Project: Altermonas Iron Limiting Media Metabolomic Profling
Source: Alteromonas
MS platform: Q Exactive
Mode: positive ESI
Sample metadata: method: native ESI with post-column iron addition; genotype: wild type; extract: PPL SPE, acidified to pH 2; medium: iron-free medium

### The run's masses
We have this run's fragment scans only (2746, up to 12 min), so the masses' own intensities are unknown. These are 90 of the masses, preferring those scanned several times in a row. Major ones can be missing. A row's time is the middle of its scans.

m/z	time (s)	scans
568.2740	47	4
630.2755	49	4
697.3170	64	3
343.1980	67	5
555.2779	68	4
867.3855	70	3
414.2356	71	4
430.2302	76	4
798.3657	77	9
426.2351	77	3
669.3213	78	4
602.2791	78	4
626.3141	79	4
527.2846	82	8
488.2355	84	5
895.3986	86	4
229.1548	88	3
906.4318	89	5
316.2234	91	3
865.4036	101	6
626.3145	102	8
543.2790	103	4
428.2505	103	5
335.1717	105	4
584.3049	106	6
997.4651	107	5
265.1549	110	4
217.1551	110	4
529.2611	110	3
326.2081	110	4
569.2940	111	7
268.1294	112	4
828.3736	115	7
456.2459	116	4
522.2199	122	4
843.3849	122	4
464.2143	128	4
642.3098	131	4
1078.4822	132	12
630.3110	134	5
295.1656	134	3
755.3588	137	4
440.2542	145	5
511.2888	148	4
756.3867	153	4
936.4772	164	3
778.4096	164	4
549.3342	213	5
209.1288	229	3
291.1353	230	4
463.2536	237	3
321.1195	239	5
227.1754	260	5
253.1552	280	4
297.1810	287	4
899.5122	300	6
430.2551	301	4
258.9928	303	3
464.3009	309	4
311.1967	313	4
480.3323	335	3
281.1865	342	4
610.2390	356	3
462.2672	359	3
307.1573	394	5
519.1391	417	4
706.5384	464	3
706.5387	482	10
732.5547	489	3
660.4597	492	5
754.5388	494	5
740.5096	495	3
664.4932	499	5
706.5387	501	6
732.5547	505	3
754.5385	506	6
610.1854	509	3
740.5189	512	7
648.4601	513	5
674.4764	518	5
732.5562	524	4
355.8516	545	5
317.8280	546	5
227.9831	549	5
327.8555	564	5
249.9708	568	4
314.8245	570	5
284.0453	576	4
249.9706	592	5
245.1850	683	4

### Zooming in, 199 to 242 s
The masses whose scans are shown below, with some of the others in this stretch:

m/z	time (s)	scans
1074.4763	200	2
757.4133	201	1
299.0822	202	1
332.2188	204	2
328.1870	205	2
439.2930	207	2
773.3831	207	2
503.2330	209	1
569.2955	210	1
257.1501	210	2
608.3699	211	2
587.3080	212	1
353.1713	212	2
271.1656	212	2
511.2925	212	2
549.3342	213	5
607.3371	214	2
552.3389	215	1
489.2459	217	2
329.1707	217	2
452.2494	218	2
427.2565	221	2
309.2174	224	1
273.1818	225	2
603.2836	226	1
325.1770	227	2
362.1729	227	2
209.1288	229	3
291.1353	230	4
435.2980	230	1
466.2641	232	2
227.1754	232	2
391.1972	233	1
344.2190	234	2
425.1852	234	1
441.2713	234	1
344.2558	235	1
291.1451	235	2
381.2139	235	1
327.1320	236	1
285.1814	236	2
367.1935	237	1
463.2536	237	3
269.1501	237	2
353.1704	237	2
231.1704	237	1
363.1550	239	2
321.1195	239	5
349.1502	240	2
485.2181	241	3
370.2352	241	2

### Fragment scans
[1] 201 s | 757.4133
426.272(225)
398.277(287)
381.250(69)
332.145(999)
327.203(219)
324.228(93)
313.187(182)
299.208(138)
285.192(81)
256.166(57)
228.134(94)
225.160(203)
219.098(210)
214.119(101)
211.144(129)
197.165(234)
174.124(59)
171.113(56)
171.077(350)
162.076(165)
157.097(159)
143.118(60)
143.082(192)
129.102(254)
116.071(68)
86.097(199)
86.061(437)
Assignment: By mass alone: 174.124 C7H16N3O2+, 171.077 C7H11N2O3+, 157.097 C7H13N2O2+, 143.118 C7H15N2O+, 143.082 C6H11N2O2+, 129.102 C6H13N2O+, 116.071 C5H10NO2+, 86.097 C5H12N+, 86.061 C4H8NO+. Often a marker: 86.097 (leucine or isoleucine immonium); isomers are possible.

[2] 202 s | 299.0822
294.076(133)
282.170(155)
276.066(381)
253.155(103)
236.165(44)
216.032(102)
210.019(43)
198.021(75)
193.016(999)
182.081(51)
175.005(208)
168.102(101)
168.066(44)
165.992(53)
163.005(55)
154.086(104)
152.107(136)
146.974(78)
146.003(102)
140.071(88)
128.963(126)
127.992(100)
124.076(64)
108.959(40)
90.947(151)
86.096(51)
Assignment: Probably not a sample metabolite as such: iron adduct ion, FeC12H21NO4+.

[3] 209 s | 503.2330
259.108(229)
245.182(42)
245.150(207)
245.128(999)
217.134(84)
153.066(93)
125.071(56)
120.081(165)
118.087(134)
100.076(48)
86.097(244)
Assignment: Candidate ion formulas, none certain: C25H35N4O5S+, score 0.10. By mass alone: 125.071 C6H9N2O+, 120.081 C8H10N+, 118.087 C5H12NO2+, 86.097 C5H12N+. Often a marker: 120.081 (phenylalanine immonium), 86.097 (leucine or isoleucine immonium); isomers are possible.

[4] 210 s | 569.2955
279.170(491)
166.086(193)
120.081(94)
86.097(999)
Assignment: By mass alone: 120.081 C8H10N+, 86.097 C5H12N+. Often a marker: 86.097 (leucine or isoleucine immonium); isomers are possible.

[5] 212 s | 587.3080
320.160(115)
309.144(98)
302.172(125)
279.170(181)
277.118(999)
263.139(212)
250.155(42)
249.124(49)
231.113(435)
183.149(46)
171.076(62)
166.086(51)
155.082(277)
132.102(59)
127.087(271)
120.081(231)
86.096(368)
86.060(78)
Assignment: Best ion formula, uncertain: C30H43N4O8+.
Peaks:
  86.060: C4H8NO+
  86.096: C5H12N+
  120.081: C8H10N+
  127.087: C6H11N2O+
  132.102: C6H14NO2+
  155.082: C7H11N2O2+
  166.086: C9H12NO2+
  171.076: C7H11N2O3+
  183.149: C10H19N2O+
  231.113: C13H15N2O2+
  249.124: C13H17N2O3+
  250.155: C13H20N3O2+
  263.139: C14H19N2O3+
  277.118: C14H17N2O4+
  279.170: C15H23N2O3+
  302.172: C13H24N3O5+
  309.144: C15H21N2O5+
  320.160: C16H22N3O4+

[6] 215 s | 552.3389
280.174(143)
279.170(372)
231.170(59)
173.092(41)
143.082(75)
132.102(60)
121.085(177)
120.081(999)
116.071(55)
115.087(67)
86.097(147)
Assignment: Best ion formula, uncertain: C26H50NO11+. The call may need more than this one scan.

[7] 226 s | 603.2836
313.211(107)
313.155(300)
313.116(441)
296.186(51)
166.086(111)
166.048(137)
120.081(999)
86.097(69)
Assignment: By mass alone: 120.081 C8H10N+, 86.097 C5H12N+. Often a marker: 120.081 (phenylalanine immonium); isomers are possible.

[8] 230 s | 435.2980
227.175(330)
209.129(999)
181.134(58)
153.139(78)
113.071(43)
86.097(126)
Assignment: By mass alone: 153.139 C9H17N2+, 86.097 C5H12N+.

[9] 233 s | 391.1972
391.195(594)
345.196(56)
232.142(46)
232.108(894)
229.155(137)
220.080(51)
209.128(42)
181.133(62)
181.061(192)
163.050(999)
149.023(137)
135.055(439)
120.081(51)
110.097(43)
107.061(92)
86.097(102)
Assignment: Candidate ion formulas, none certain: C19H27N4O5+, score 0.37. By mass alone: 120.081 C8H10N+, 107.061 C6H7N2+, 86.097 C5H12N+.

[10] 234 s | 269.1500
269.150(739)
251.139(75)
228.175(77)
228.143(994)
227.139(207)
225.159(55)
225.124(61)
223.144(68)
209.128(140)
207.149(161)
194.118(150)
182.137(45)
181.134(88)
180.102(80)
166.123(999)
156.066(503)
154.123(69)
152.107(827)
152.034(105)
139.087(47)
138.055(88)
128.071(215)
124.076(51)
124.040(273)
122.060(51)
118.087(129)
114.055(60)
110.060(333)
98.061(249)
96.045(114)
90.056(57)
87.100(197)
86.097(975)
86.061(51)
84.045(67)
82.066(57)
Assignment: Best ion formula, uncertain: C13H21N2O4+. This scan alone may not settle the call.
Peaks:
  82.066: C5H8N+
  84.045: C4H6NO+
  86.061: C4H8NO+
  86.097: C5H12N+
  90.056: C3H8NO2+
  96.045: C5H6NO+
  98.061: C5H8NO+
  110.060: C6H8NO+
  114.055: C5H8NO2+
  118.087: C5H12NO2+
  122.060: C7H8NO+
  124.040: C6H6NO2+
  124.076: C7H10NO+
  128.071: C6H10NO2+
  138.055: C7H8NO2+
  139.087: C7H11N2O+
  152.034: C7H6NO3+
  152.107: C9H14NO+
  154.123: C9H16NO+
  156.066: C7H10NO3+
  166.123: C10H16NO+
  180.102: C10H14NO2+ (loss of C3H7NO2)
  181.134: C10H17N2O+ (loss of C3H4O3)
  194.118: C11H16NO2+ (loss of C2H5NO2)
  207.149: C12H19N2O+ (loss of CH2O3)
  209.128: C11H17N2O2+ (loss of C2H4O2)
  223.144: C12H19N2O2+ (loss of CH2O2)
  225.124: C11H17N2O3+ (loss of C2H4O)
  225.159: C12H21N2O2+ (loss of CO2)
  227.139: C11H19N2O3+ (loss of C2H2O)
  251.139: C13H19N2O3+ (loss of H2O)
  269.150: C13H21N2O4+ precursor

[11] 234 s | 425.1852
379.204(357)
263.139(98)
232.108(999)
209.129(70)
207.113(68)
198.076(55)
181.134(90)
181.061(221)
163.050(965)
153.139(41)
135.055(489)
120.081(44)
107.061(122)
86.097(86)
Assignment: Candidate ion formulas, none certain: C19H29N4O5S+, score 0.16. By mass alone: 107.061 C6H7N2+, 86.097 C5H12N+.

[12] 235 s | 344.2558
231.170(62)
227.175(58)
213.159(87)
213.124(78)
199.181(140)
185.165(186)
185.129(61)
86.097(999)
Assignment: [M+H]+ of C17H33N3O4; a weak lead is Val-Leu-Ile, CCC(C)C(NC(=O)C(CC(C)C)NC(=O)C(N)C(C)C)C(=O)O or something close to it.
Peaks:
  86.097: C5H12N+
  185.129: C9H17N2O2+
  185.165: C10H21N2O+
  199.181: C11H23N2O+
  213.124: C10H17N2O3+
  213.159: C11H21N2O2+
  227.175: C12H23N2O2+
  231.170: C11H23N2O3+

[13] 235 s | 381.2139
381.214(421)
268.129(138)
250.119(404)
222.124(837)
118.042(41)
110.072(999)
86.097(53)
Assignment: Likely formula C18H28N4O5 ([M+H]+, ion C18H29N4O5+).
Peaks:
  86.097: C5H12N+
  110.072: C5H8N3+
  222.124: C11H16N3O2+
  250.119: C12H16N3O3+
  268.129: C12H18N3O4+
  381.214: C18H29N4O5+ precursor

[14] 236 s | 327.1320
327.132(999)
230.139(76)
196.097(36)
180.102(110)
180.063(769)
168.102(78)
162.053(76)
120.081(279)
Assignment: Likely formula C16H20N2O4 ([M+Na]+, ion C16H20N2NaO4+).
Peaks:
  120.081: C8H10N+
  162.053: C7H9NNaO2+
  168.102: C9H14NO2+
  180.063: C7H11NNaO3+
  180.102: C10H14NO2+
  196.097: C10H14NO3+
  327.132: C16H20N2NaO4+ precursor

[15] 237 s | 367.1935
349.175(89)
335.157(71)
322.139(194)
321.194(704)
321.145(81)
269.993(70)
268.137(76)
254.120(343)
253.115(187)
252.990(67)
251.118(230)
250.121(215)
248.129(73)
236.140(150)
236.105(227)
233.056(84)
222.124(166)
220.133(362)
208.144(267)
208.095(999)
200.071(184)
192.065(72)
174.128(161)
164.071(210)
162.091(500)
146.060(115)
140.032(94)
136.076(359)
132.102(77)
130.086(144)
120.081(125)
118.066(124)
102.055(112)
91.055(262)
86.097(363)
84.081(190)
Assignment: By mass alone: 174.128 C12H16N+, 136.076 C8H10NO+, 132.102 C6H14NO2+, 130.086 C6H12NO2+, 120.081 C8H10N+, 118.066 C8H8N+, 102.055 C4H8NO2+, 91.055 C7H7+, 86.097 C5H12N+, 84.081 C5H10N+. Often a marker: 136.076 (tyrosine immonium), 91.055 (benzyl or tropylium), 86.097 (leucine or isoleucine immonium); isomers are possible.

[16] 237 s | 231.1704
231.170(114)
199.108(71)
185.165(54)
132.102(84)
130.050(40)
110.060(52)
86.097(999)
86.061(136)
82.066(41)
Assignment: [M+H]+ of C11H22N2O3; a weak lead is H-Ile-Val-OH, CCC(C)C(N)C(=O)NC(C(=O)O)C(C)C or something close to it.
Peaks:
  82.066: C5H8N+
  86.061: C4H8NO+
  86.097: C5H12N+
  110.060: C6H8NO+
  130.050: C5H8NO3+
  132.102: C6H14NO2+ (loss of C5H9NO)
  185.165: C10H21N2O+ (loss of CH2O2)
  231.170: C11H23N2O3+ precursor
Chance of each structure for C11H22N2O3 [M+H]+:
  H-Ile-Val-OH, CCC(C)C(N)C(=O)NC(C(=O)O)C(C)C: 0.25
  Leucylvaline, CC(C)CC(N)C(=O)NC(C(=O)O)C(C)C: 0.06
  none of these: 0.69

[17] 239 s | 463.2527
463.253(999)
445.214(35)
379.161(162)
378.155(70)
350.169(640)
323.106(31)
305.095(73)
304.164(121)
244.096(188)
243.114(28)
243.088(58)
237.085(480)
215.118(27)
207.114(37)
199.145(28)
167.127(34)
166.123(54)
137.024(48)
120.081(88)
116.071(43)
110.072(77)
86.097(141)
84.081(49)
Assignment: Likely formula C21H36N4O6 ([M+Na]+, ion C21H36N4NaO6+).
Peaks:
  84.081: C5H10N+
  86.097: C5H12N+
  110.072: C5H8N3+
  116.071: C5H10NO2+
  120.081: C8H10N+
  137.024: C7H5O3+
  166.123: C10H16NO+
  167.127: C6H16N4Na+
  199.145: C10H19N2O2+
  207.114: C11H15N2O2+
  215.118: C13H15N2O+
  237.085: C9H14N2NaO4+
  243.088: C12H11N4O2+
  304.164: C14H23N3NaO3+
  350.169: C15H25N3NaO5+
  379.161: C15H24N4NaO6+ (loss of C6H12)
  463.253: C21H36N4NaO6+ precursor

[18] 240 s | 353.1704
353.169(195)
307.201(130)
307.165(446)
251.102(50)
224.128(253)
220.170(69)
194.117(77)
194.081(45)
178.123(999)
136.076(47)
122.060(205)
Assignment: Likely formula C17H24N2O6 ([M+H]+, ion C17H25N2O6+).
Peaks:
  122.060: C7H8NO+
  136.076: C8H10NO+
  178.123: C11H16NO+
  194.081: C10H12NO3+
  194.117: C11H16NO2+
  220.170: C14H22NO+
  224.128: C12H18NO3+
  251.102: C12H15N2O4+
  307.165: C16H23N2O4+ (loss of CH2O2)
  353.169: C17H25N2O6+ precursor

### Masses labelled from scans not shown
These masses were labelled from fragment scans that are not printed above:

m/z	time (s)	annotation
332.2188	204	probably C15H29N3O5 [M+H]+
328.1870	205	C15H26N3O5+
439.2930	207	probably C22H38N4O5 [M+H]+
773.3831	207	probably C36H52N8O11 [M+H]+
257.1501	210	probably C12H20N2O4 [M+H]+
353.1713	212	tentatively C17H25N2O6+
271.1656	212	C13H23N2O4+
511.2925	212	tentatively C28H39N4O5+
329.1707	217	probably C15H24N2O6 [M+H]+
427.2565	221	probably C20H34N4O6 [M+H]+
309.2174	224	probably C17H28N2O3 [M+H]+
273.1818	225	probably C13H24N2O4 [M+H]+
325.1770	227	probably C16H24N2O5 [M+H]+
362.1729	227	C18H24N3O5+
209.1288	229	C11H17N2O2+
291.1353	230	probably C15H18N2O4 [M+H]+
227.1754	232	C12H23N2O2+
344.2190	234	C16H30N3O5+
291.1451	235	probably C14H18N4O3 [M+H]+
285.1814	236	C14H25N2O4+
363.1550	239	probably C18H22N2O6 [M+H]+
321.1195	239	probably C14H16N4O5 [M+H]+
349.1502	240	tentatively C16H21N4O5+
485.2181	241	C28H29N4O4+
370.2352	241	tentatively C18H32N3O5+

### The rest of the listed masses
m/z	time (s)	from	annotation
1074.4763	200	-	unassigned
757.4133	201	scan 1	unassigned
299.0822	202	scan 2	probably an iron adduct ion
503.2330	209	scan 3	unassigned
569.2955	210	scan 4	unassigned
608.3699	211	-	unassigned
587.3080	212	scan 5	tentatively C30H43N4O8+
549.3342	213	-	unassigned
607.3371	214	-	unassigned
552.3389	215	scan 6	tentatively C26H50NO11+
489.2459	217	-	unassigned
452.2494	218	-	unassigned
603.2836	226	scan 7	unassigned
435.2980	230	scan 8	unassigned
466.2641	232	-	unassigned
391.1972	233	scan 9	unassigned
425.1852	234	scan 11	unassigned
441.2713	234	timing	probably [M+H]+ of the molecule that gives 463.2536 (C21H36N4O6)
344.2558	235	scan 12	tentatively Val-Leu-Ile or an isomer, C17H33N3O4 [M+H]+
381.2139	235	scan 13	probably C18H28N4O5 [M+H]+
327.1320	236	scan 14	probably C16H20N2O4 [M+Na]+
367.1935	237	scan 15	unassigned
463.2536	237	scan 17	probably C21H36N4O6 [M+Na]+
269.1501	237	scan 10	tentatively C13H21N2O4+
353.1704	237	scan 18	probably C17H24N2O6 [M+H]+
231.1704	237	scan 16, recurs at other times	tentatively H-Ile-Val-OH or an isomer, C11H22N2O3 [M+H]+ (perhaps background, or a peak's tail)

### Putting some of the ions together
- At 237 s, 2 masses probably come from one molecule, C21H36N4O6: 463.2536 [M+Na]+ and 441.2713 [M+H]+.